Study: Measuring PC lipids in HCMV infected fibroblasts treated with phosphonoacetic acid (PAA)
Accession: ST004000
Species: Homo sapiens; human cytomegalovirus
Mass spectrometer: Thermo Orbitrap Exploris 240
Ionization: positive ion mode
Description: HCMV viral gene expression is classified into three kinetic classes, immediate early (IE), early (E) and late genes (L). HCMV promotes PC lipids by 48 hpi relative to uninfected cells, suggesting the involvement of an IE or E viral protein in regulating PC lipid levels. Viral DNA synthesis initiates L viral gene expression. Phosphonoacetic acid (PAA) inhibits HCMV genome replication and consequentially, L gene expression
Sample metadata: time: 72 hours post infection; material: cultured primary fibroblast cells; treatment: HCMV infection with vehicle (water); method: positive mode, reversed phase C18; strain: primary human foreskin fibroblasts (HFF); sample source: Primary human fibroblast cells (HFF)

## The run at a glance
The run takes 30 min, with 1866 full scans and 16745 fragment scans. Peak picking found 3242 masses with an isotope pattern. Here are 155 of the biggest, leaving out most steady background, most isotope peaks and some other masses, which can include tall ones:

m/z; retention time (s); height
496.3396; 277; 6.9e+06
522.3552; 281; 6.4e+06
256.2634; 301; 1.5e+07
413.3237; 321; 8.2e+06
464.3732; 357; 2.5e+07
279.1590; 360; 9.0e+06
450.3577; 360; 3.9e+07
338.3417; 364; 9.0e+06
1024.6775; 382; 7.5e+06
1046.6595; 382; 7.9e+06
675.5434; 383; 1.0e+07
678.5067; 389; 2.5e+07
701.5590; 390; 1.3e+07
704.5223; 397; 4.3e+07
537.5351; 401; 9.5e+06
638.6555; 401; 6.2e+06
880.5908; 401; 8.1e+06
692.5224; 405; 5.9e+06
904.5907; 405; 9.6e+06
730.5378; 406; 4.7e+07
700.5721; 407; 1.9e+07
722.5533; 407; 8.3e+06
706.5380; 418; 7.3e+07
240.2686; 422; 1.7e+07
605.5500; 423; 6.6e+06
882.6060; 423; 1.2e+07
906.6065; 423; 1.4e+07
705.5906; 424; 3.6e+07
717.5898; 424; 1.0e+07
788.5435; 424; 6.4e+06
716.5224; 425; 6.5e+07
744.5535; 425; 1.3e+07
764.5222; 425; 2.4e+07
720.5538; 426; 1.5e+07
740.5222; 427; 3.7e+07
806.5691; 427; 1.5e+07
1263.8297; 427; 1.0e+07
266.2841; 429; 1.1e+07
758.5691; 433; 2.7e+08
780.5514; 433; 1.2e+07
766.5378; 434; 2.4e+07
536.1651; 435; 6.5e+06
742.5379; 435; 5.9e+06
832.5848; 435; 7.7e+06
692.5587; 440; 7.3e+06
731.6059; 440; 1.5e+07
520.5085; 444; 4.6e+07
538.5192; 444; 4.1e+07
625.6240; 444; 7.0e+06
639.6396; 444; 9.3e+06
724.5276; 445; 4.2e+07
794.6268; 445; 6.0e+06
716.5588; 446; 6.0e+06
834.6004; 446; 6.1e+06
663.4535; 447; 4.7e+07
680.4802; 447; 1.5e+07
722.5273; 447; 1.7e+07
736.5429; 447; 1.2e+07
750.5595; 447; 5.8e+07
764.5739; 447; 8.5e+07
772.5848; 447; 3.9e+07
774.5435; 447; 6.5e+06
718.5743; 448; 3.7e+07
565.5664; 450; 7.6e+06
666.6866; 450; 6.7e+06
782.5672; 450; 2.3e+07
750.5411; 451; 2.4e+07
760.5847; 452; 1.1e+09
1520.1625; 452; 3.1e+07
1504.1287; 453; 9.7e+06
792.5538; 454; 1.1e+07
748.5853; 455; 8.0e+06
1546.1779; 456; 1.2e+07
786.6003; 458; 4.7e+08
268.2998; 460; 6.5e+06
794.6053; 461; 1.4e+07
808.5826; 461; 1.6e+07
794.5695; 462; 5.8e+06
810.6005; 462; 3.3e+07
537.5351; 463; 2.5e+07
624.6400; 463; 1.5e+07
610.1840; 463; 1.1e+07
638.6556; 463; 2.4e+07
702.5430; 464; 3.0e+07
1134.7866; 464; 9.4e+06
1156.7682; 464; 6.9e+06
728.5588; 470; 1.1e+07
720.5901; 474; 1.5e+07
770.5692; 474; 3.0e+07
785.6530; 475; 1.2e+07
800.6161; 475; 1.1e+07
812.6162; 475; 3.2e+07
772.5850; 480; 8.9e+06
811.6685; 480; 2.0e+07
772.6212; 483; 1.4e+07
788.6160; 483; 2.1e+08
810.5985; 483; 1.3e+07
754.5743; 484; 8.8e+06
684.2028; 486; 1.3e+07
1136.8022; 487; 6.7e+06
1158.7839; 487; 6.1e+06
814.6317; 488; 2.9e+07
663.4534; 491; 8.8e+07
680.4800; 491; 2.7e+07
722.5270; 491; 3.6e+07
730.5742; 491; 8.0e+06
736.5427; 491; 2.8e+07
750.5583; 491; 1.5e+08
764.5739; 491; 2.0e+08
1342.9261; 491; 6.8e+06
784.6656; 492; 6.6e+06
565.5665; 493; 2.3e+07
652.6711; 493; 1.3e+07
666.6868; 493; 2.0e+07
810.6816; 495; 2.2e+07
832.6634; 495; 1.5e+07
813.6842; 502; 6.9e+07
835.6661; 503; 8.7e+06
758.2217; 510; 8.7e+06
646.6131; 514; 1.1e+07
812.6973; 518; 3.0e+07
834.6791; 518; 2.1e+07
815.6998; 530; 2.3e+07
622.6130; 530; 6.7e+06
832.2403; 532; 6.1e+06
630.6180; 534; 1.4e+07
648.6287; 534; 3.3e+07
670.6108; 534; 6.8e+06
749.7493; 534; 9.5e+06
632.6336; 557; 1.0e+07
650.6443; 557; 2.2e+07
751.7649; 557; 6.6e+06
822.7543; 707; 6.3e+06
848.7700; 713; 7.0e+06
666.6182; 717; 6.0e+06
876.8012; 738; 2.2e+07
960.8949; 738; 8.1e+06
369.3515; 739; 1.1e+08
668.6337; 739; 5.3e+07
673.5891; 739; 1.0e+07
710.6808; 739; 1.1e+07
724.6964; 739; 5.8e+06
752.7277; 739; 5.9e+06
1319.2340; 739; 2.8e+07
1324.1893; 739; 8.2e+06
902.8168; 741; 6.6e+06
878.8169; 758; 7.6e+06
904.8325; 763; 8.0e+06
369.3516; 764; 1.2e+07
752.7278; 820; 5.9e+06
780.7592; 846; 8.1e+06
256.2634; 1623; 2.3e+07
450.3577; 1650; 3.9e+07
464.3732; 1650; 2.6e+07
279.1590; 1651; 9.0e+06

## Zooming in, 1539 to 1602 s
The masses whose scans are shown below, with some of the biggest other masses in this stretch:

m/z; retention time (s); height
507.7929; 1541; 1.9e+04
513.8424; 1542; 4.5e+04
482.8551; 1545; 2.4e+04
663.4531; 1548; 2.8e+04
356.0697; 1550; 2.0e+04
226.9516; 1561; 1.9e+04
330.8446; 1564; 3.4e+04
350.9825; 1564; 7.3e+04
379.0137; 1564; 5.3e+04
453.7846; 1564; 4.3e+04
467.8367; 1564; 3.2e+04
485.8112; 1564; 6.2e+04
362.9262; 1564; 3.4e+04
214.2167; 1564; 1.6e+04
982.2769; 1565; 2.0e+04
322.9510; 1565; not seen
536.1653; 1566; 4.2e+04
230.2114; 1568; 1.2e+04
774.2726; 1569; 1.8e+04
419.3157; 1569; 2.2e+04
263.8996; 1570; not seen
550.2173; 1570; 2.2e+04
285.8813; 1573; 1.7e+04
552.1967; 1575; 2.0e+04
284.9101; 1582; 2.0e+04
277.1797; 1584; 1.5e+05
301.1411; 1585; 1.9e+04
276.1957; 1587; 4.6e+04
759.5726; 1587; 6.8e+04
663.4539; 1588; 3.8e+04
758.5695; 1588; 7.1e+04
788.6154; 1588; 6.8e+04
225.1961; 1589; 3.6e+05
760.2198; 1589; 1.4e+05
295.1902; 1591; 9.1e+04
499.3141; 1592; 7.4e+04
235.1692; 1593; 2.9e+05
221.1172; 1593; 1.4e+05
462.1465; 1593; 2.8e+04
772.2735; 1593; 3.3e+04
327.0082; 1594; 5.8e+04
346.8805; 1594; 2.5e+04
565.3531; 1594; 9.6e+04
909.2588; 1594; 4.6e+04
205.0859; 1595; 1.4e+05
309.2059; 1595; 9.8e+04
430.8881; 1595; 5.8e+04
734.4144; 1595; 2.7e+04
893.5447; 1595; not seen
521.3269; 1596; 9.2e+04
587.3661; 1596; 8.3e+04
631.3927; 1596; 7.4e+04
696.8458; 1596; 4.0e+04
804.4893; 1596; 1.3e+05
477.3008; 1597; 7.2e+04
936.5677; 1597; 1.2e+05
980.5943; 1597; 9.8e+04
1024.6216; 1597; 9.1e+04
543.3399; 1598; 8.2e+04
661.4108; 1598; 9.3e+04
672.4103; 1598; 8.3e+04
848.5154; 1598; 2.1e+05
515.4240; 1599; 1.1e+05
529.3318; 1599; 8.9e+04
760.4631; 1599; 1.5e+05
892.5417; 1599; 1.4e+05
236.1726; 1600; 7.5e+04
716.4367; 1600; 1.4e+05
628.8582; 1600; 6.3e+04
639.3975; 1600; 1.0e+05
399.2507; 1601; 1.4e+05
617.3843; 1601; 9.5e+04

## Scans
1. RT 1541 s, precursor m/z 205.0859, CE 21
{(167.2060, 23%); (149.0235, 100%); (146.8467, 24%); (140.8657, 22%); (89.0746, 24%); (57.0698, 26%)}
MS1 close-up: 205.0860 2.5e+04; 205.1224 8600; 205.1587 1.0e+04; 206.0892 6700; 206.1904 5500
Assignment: Ion formula C12H13O3+; adduct and structure open. (p = 0.98).
Annotated peaks: 149.0235 C8H5O3+ | 57.0698 C4H9+

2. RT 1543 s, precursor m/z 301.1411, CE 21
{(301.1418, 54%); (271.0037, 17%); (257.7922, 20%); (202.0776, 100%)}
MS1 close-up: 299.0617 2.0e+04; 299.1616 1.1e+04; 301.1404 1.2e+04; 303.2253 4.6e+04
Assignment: Tentative composition C16H22NaO4+. Another ion of the same compound would help confirm this. Much of the strong signal is not assigned to this ion.

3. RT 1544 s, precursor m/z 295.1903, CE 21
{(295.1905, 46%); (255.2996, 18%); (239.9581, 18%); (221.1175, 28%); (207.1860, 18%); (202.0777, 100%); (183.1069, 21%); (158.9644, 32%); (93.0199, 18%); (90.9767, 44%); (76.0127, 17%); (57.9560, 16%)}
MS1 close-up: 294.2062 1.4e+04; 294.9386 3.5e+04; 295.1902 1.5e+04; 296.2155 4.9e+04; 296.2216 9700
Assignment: Ion formula C17H27O4+; adduct and structure open. Another ion of the same compound would help confirm this. Much of the strong signal is not assigned to this ion. The spectrum may be mixed.

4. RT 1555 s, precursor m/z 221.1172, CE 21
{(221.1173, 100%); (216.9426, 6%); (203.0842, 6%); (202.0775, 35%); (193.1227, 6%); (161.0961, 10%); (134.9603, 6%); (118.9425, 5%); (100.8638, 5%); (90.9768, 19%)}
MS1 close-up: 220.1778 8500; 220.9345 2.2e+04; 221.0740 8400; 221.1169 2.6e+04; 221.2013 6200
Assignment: Tentative composition C13H17O3+. May be an in-source fragment. The spectrum may be mixed.

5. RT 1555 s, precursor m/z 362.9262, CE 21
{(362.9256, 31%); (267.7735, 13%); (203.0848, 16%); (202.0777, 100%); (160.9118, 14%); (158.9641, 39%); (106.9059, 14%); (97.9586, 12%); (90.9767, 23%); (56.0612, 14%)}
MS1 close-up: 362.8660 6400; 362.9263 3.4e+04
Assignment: Likely salt cluster ion. (p = 0.86)

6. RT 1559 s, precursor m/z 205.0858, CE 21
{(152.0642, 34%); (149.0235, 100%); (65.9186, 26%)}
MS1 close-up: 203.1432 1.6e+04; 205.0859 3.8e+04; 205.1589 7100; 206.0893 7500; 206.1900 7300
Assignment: Tentative composition C12H13O3+. (p = 0.79).
Annotated peaks: 149.0235 C8H5O3+
Structure candidates for C12H14O4 [M+H-H2O]+, most likely first: 0.11 Monobutyl phthalate, CCCCOC(=O)c1ccccc1C(=O)O | 0.89 none of these

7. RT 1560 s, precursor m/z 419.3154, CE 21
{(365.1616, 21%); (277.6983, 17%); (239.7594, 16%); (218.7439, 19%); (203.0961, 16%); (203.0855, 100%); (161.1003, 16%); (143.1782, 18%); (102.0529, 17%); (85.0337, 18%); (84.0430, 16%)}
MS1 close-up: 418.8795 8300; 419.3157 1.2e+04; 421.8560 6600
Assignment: Tentative composition C26H43O4+. This scan alone may not settle the call. Much of the strong signal is not assigned to this ion.

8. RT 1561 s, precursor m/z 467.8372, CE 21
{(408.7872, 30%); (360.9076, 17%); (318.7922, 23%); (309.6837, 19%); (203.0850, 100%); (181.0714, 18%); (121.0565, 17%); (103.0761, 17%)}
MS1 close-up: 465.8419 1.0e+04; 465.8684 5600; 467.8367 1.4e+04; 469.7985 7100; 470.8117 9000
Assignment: Likely inorganic or metal-containing ion. This scan alone may not settle the call. (p = 0.78)

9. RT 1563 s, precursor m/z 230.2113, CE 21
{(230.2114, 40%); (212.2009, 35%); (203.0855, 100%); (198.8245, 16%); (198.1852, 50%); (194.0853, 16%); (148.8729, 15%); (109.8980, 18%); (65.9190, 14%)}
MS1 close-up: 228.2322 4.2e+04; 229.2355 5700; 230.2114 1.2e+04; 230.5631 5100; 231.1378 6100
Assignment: Ion formula C13H28NO2+; adduct and structure open. This scan alone may not settle the call. Much of the strong signal is not assigned to this ion.

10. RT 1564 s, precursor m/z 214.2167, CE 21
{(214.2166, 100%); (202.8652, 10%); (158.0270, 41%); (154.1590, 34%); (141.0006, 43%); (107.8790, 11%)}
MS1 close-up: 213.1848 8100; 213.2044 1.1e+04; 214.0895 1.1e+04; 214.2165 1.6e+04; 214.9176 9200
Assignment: Tentative composition C13H28NO+.

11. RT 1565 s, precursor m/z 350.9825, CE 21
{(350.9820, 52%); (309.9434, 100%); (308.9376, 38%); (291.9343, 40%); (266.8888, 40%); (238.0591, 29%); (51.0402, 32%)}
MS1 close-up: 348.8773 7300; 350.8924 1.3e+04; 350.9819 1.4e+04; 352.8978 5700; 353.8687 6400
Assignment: Likely inorganic or metal-containing ion. (p = 0.80)

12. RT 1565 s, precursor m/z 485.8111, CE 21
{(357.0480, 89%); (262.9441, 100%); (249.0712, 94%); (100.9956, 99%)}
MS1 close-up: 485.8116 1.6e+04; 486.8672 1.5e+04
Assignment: Likely inorganic or metal-containing ion. This scan alone may not settle the call. (p = 0.78)

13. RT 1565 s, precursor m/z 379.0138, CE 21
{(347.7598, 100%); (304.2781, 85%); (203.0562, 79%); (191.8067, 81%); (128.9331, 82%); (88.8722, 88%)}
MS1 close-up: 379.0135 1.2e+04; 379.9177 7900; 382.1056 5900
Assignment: Likely inorganic or metal-containing ion. (p = 0.65)

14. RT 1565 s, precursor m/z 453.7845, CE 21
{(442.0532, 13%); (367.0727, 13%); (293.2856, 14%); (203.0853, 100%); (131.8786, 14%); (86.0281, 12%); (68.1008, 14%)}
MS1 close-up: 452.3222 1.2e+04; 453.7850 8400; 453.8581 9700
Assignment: Likely inorganic or metal-containing ion. This scan alone may not settle the call. (p = 0.78) The spectrum may be mixed.

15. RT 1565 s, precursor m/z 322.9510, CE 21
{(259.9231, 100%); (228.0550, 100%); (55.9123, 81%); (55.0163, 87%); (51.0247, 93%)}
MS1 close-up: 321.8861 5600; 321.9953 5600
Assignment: Likely inorganic or metal-containing ion. This scan alone may not settle the call. (p = 0.78)

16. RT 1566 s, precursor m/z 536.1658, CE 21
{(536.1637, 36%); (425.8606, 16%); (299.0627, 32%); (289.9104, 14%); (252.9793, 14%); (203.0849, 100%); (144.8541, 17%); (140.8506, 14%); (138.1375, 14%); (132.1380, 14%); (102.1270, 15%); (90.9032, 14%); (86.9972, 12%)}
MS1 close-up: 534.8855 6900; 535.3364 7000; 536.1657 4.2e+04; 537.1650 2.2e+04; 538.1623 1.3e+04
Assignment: Likely siloxane background ion. This scan alone may not settle the call. (p = 0.93)

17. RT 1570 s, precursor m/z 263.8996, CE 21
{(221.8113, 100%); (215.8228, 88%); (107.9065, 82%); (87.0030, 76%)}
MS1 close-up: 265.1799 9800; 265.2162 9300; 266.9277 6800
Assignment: Likely inorganic or metal-containing ion. (p = 0.65)

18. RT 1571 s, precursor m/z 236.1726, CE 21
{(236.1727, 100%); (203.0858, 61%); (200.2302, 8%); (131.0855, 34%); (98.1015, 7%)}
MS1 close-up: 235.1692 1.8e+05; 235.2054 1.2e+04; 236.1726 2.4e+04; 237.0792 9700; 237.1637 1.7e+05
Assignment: Tentative composition C15H23O2+. What was isolated is the M+1 isotope of that ion.

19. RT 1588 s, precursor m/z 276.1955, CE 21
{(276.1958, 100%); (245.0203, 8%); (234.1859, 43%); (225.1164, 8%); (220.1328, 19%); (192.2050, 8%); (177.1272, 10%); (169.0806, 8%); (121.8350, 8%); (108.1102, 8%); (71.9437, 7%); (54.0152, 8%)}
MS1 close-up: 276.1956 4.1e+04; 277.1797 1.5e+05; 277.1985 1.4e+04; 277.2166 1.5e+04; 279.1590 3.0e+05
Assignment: Tentative composition C17H26NO2+. (p = 0.61).
Annotated peaks: 276.1958 C17H26NO2+ (precursor) | 234.1859 C15H24NO+ | 220.1328 C13H18NO2+ | 177.1272 C12H17O+

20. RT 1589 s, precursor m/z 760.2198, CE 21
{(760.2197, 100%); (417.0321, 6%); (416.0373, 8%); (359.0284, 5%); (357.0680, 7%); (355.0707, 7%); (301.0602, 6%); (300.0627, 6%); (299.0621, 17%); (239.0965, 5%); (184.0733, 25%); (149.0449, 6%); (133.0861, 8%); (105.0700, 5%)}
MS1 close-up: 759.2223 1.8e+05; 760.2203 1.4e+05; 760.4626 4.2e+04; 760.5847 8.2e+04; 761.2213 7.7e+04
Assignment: Unknown.

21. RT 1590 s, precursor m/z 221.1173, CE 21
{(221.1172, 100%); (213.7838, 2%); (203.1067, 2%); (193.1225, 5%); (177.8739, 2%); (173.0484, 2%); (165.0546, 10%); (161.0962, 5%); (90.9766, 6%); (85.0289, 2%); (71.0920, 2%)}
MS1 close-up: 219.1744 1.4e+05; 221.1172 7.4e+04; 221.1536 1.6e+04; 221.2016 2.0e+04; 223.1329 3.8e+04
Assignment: Ion formula C13H17O3+; adduct and structure open. (p = 0.95).
Annotated peaks: 221.1172 C13H17O3+ (precursor) | 203.1067 C13H15O2+ | 193.1225 C12H17O2+ | 165.0546 C9H9O3+ | 161.0962 C11H13O+ | 85.0289 C4H5O2+

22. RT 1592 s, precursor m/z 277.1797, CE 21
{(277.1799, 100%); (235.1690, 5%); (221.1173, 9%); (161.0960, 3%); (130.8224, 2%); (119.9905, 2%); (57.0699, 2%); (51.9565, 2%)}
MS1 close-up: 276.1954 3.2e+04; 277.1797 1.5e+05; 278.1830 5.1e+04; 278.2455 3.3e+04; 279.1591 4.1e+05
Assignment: Ion formula C17H25O3+; adduct and structure open. (p = 0.98).
Annotated peaks: 277.1799 C17H25O3+ (precursor) | 235.1690 C15H23O2+ | 221.1173 C13H17O3+ | 161.0960 C11H13O+ | 57.0699 C4H9+
Structure candidates for C17H24O3 [M+H]+, most likely first: 0.14 (2,6-ditert-butyl-4-formylphenyl) acetate, CC(=O)Oc1c(C(C)(C)C)cc(C=O)cc1C(C)(C)C | 0.06 (2,4-ditert-butyl-6-formylphenyl) acetate, CC(=O)Oc1c(C=O)cc(C(C)(C)C)cc1C(C)(C)C | 0.80 none of these

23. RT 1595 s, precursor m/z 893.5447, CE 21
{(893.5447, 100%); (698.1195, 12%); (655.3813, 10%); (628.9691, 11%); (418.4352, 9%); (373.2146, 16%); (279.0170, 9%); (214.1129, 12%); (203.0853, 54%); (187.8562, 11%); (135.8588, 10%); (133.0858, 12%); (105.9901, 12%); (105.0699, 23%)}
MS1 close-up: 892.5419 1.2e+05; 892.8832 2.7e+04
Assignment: Unassigned.

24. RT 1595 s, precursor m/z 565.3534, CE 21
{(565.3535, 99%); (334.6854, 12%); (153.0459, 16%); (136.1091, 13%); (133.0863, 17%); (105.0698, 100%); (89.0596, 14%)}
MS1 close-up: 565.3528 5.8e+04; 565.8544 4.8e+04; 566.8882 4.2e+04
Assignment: Unassigned.

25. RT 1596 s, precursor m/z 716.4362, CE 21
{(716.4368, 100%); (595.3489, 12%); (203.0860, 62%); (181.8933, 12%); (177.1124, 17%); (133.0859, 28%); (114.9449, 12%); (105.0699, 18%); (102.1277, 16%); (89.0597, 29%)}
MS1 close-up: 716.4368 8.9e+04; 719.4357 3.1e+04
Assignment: Formula candidates: C40H62NO10+, score 0.51. Assuming C40H62NO10+: assigned ions: 595.3489 C32H51O10+, 203.0860 C16H11+, 105.0699 C8H9+, 102.1277 C6H16N+.

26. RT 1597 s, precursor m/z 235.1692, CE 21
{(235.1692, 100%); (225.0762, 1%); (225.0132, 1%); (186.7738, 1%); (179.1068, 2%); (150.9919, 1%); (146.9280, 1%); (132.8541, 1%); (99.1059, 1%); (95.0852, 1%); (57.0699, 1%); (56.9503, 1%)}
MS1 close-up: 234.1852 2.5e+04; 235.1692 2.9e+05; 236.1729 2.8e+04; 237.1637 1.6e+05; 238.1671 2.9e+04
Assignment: [M+H]+ of C15H22O2; best candidate, uncertain: 3,5-Ditert-butyl-4-hydroxybenzaldehyde, CC(C)(C)c1cc(C=O)cc(C(C)(C)C)c1O.

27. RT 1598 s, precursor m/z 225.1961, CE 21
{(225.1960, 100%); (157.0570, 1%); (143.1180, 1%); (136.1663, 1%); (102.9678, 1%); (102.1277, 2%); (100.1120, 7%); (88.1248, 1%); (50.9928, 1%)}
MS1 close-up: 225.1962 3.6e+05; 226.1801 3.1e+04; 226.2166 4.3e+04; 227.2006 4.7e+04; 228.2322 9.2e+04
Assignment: [M+H]+ of C13H24N2O, probably Dicyclohexylurea, O=C(NC1CCCCC1)NC1CCCCC1. (p = 0.89). Likely class: Organic carbonic acids and derivatives.
Annotated peaks: 225.1960 C13H25N2O+ (precursor) | 143.1180 C7H15N2O+ (*NC(=O)NC1CCCCC1) | 102.1277 C6H16N+ | 100.1120 C6H14N+ (*NC1CCCCC1)
Structure candidates for C13H24N2O [M+H]+, most likely first: 0.89 Dicyclohexylurea, O=C(NC1CCCCC1)NC1CCCCC1 | 0.11 none of these

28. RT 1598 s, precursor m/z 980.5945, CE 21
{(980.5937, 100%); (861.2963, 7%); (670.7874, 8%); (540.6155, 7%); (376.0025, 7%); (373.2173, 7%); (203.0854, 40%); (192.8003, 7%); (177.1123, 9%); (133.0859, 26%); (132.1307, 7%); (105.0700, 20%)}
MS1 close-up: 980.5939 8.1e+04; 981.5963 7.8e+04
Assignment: No confident match or formula.

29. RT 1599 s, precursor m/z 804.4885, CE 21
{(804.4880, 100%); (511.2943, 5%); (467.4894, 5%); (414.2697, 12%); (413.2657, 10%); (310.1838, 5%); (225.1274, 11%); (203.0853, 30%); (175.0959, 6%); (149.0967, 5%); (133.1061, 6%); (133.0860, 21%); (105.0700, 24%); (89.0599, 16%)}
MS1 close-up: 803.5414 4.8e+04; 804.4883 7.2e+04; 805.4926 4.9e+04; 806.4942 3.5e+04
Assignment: Unknown.

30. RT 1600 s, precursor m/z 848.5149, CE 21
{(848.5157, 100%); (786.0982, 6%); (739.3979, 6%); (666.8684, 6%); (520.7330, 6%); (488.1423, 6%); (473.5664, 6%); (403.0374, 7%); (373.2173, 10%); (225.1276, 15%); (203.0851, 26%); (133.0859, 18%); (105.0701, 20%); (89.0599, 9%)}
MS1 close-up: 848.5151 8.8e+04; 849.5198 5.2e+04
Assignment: Tentative composition C46H74NO13+. This scan alone may not settle the call. (p = 0.82).
Annotated peaks: 848.5157 C46H74NO13+ (precursor) | 403.0374 C14H13NO13+• | 225.1276 C16H17O+ | 203.0851 C16H11+ | 105.0701 C8H9+

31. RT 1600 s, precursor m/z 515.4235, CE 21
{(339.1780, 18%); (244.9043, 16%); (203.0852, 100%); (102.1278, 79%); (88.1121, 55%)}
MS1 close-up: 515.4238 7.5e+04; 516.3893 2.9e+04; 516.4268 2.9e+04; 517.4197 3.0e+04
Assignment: Unknown.

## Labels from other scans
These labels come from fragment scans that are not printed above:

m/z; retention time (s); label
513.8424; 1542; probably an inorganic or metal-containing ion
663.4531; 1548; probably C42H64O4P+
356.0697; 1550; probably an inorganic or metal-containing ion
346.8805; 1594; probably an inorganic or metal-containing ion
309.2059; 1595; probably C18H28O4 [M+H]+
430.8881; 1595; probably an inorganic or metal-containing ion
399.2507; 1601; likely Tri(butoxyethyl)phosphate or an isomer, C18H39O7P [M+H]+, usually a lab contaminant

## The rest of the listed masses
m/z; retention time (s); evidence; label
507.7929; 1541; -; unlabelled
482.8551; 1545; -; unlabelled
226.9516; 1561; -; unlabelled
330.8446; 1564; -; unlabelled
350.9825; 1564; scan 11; probably an inorganic or metal-containing ion
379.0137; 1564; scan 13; probably an inorganic or metal-containing ion
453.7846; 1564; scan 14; probably an inorganic or metal-containing ion
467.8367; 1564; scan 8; probably an inorganic or metal-containing ion
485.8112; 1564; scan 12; probably an inorganic or metal-containing ion
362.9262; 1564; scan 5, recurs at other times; probably a salt cluster ion (perhaps background, or a peak's tail)
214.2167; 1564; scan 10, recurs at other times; tentatively C13H28NO+ (perhaps background, or a peak's tail)
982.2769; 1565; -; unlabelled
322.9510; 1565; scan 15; probably an inorganic or metal-containing ion (not in the survey scan, so doubtful)
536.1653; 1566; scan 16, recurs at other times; probably a siloxane background ion (perhaps background, or a peak's tail)
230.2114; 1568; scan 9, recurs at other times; probably C13H28NO2+ (the spectrum may be mixed) (perhaps background, or a peak's tail)
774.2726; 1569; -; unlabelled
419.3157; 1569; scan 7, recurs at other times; tentatively C26H43O4+ (the spectrum may be mixed) (perhaps background, or a peak's tail)
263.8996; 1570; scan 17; probably an inorganic or metal-containing ion (not in the survey scan, so doubtful)
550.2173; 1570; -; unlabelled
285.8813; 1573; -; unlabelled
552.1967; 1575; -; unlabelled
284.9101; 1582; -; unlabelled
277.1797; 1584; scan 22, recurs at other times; C17H25O3+ (perhaps background, or a peak's tail)
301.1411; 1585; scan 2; tentatively C16H22NaO4+ (the spectrum may be mixed)
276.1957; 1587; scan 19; tentatively C17H26NO2+
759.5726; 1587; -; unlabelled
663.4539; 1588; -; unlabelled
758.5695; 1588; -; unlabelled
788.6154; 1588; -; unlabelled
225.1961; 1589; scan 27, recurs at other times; likely Dicyclohexylurea, C13H24N2O [M+H]+, usually a lab contaminant (perhaps background, or a peak's tail)
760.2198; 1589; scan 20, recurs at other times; unlabelled (perhaps background, or a peak's tail)
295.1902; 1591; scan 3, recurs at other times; probably C17H27O4+ (the spectrum may be mixed) (perhaps background, or a peak's tail)
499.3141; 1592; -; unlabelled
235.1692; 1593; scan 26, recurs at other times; tentatively 3,5-Ditert-butyl-4-hydroxybenzaldehyde, C15H22O2 [M+H]+, usually a lab contaminant (perhaps background, or a peak's tail)
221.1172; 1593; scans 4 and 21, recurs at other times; tentatively C13H17O3+ (the spectrum may be mixed) (perhaps background, or a peak's tail)
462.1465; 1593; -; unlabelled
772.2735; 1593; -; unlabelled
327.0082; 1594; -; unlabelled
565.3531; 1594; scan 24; unlabelled
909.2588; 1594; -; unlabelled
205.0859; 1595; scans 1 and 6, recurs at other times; C12H13O3+ (perhaps background, or a peak's tail)
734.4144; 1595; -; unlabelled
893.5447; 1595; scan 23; unlabelled
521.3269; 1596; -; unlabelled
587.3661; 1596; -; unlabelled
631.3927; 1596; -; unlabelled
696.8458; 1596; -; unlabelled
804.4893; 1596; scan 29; unlabelled
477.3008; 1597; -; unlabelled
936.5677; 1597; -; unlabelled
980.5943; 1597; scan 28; unlabelled
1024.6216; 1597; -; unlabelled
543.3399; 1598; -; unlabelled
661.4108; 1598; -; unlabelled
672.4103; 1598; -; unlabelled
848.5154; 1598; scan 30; tentatively C46H74NO13+
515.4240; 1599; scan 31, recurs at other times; unlabelled (perhaps background, or a peak's tail)
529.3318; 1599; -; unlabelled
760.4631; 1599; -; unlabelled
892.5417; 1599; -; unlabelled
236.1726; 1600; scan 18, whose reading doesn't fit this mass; unlabelled
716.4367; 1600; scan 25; unlabelled
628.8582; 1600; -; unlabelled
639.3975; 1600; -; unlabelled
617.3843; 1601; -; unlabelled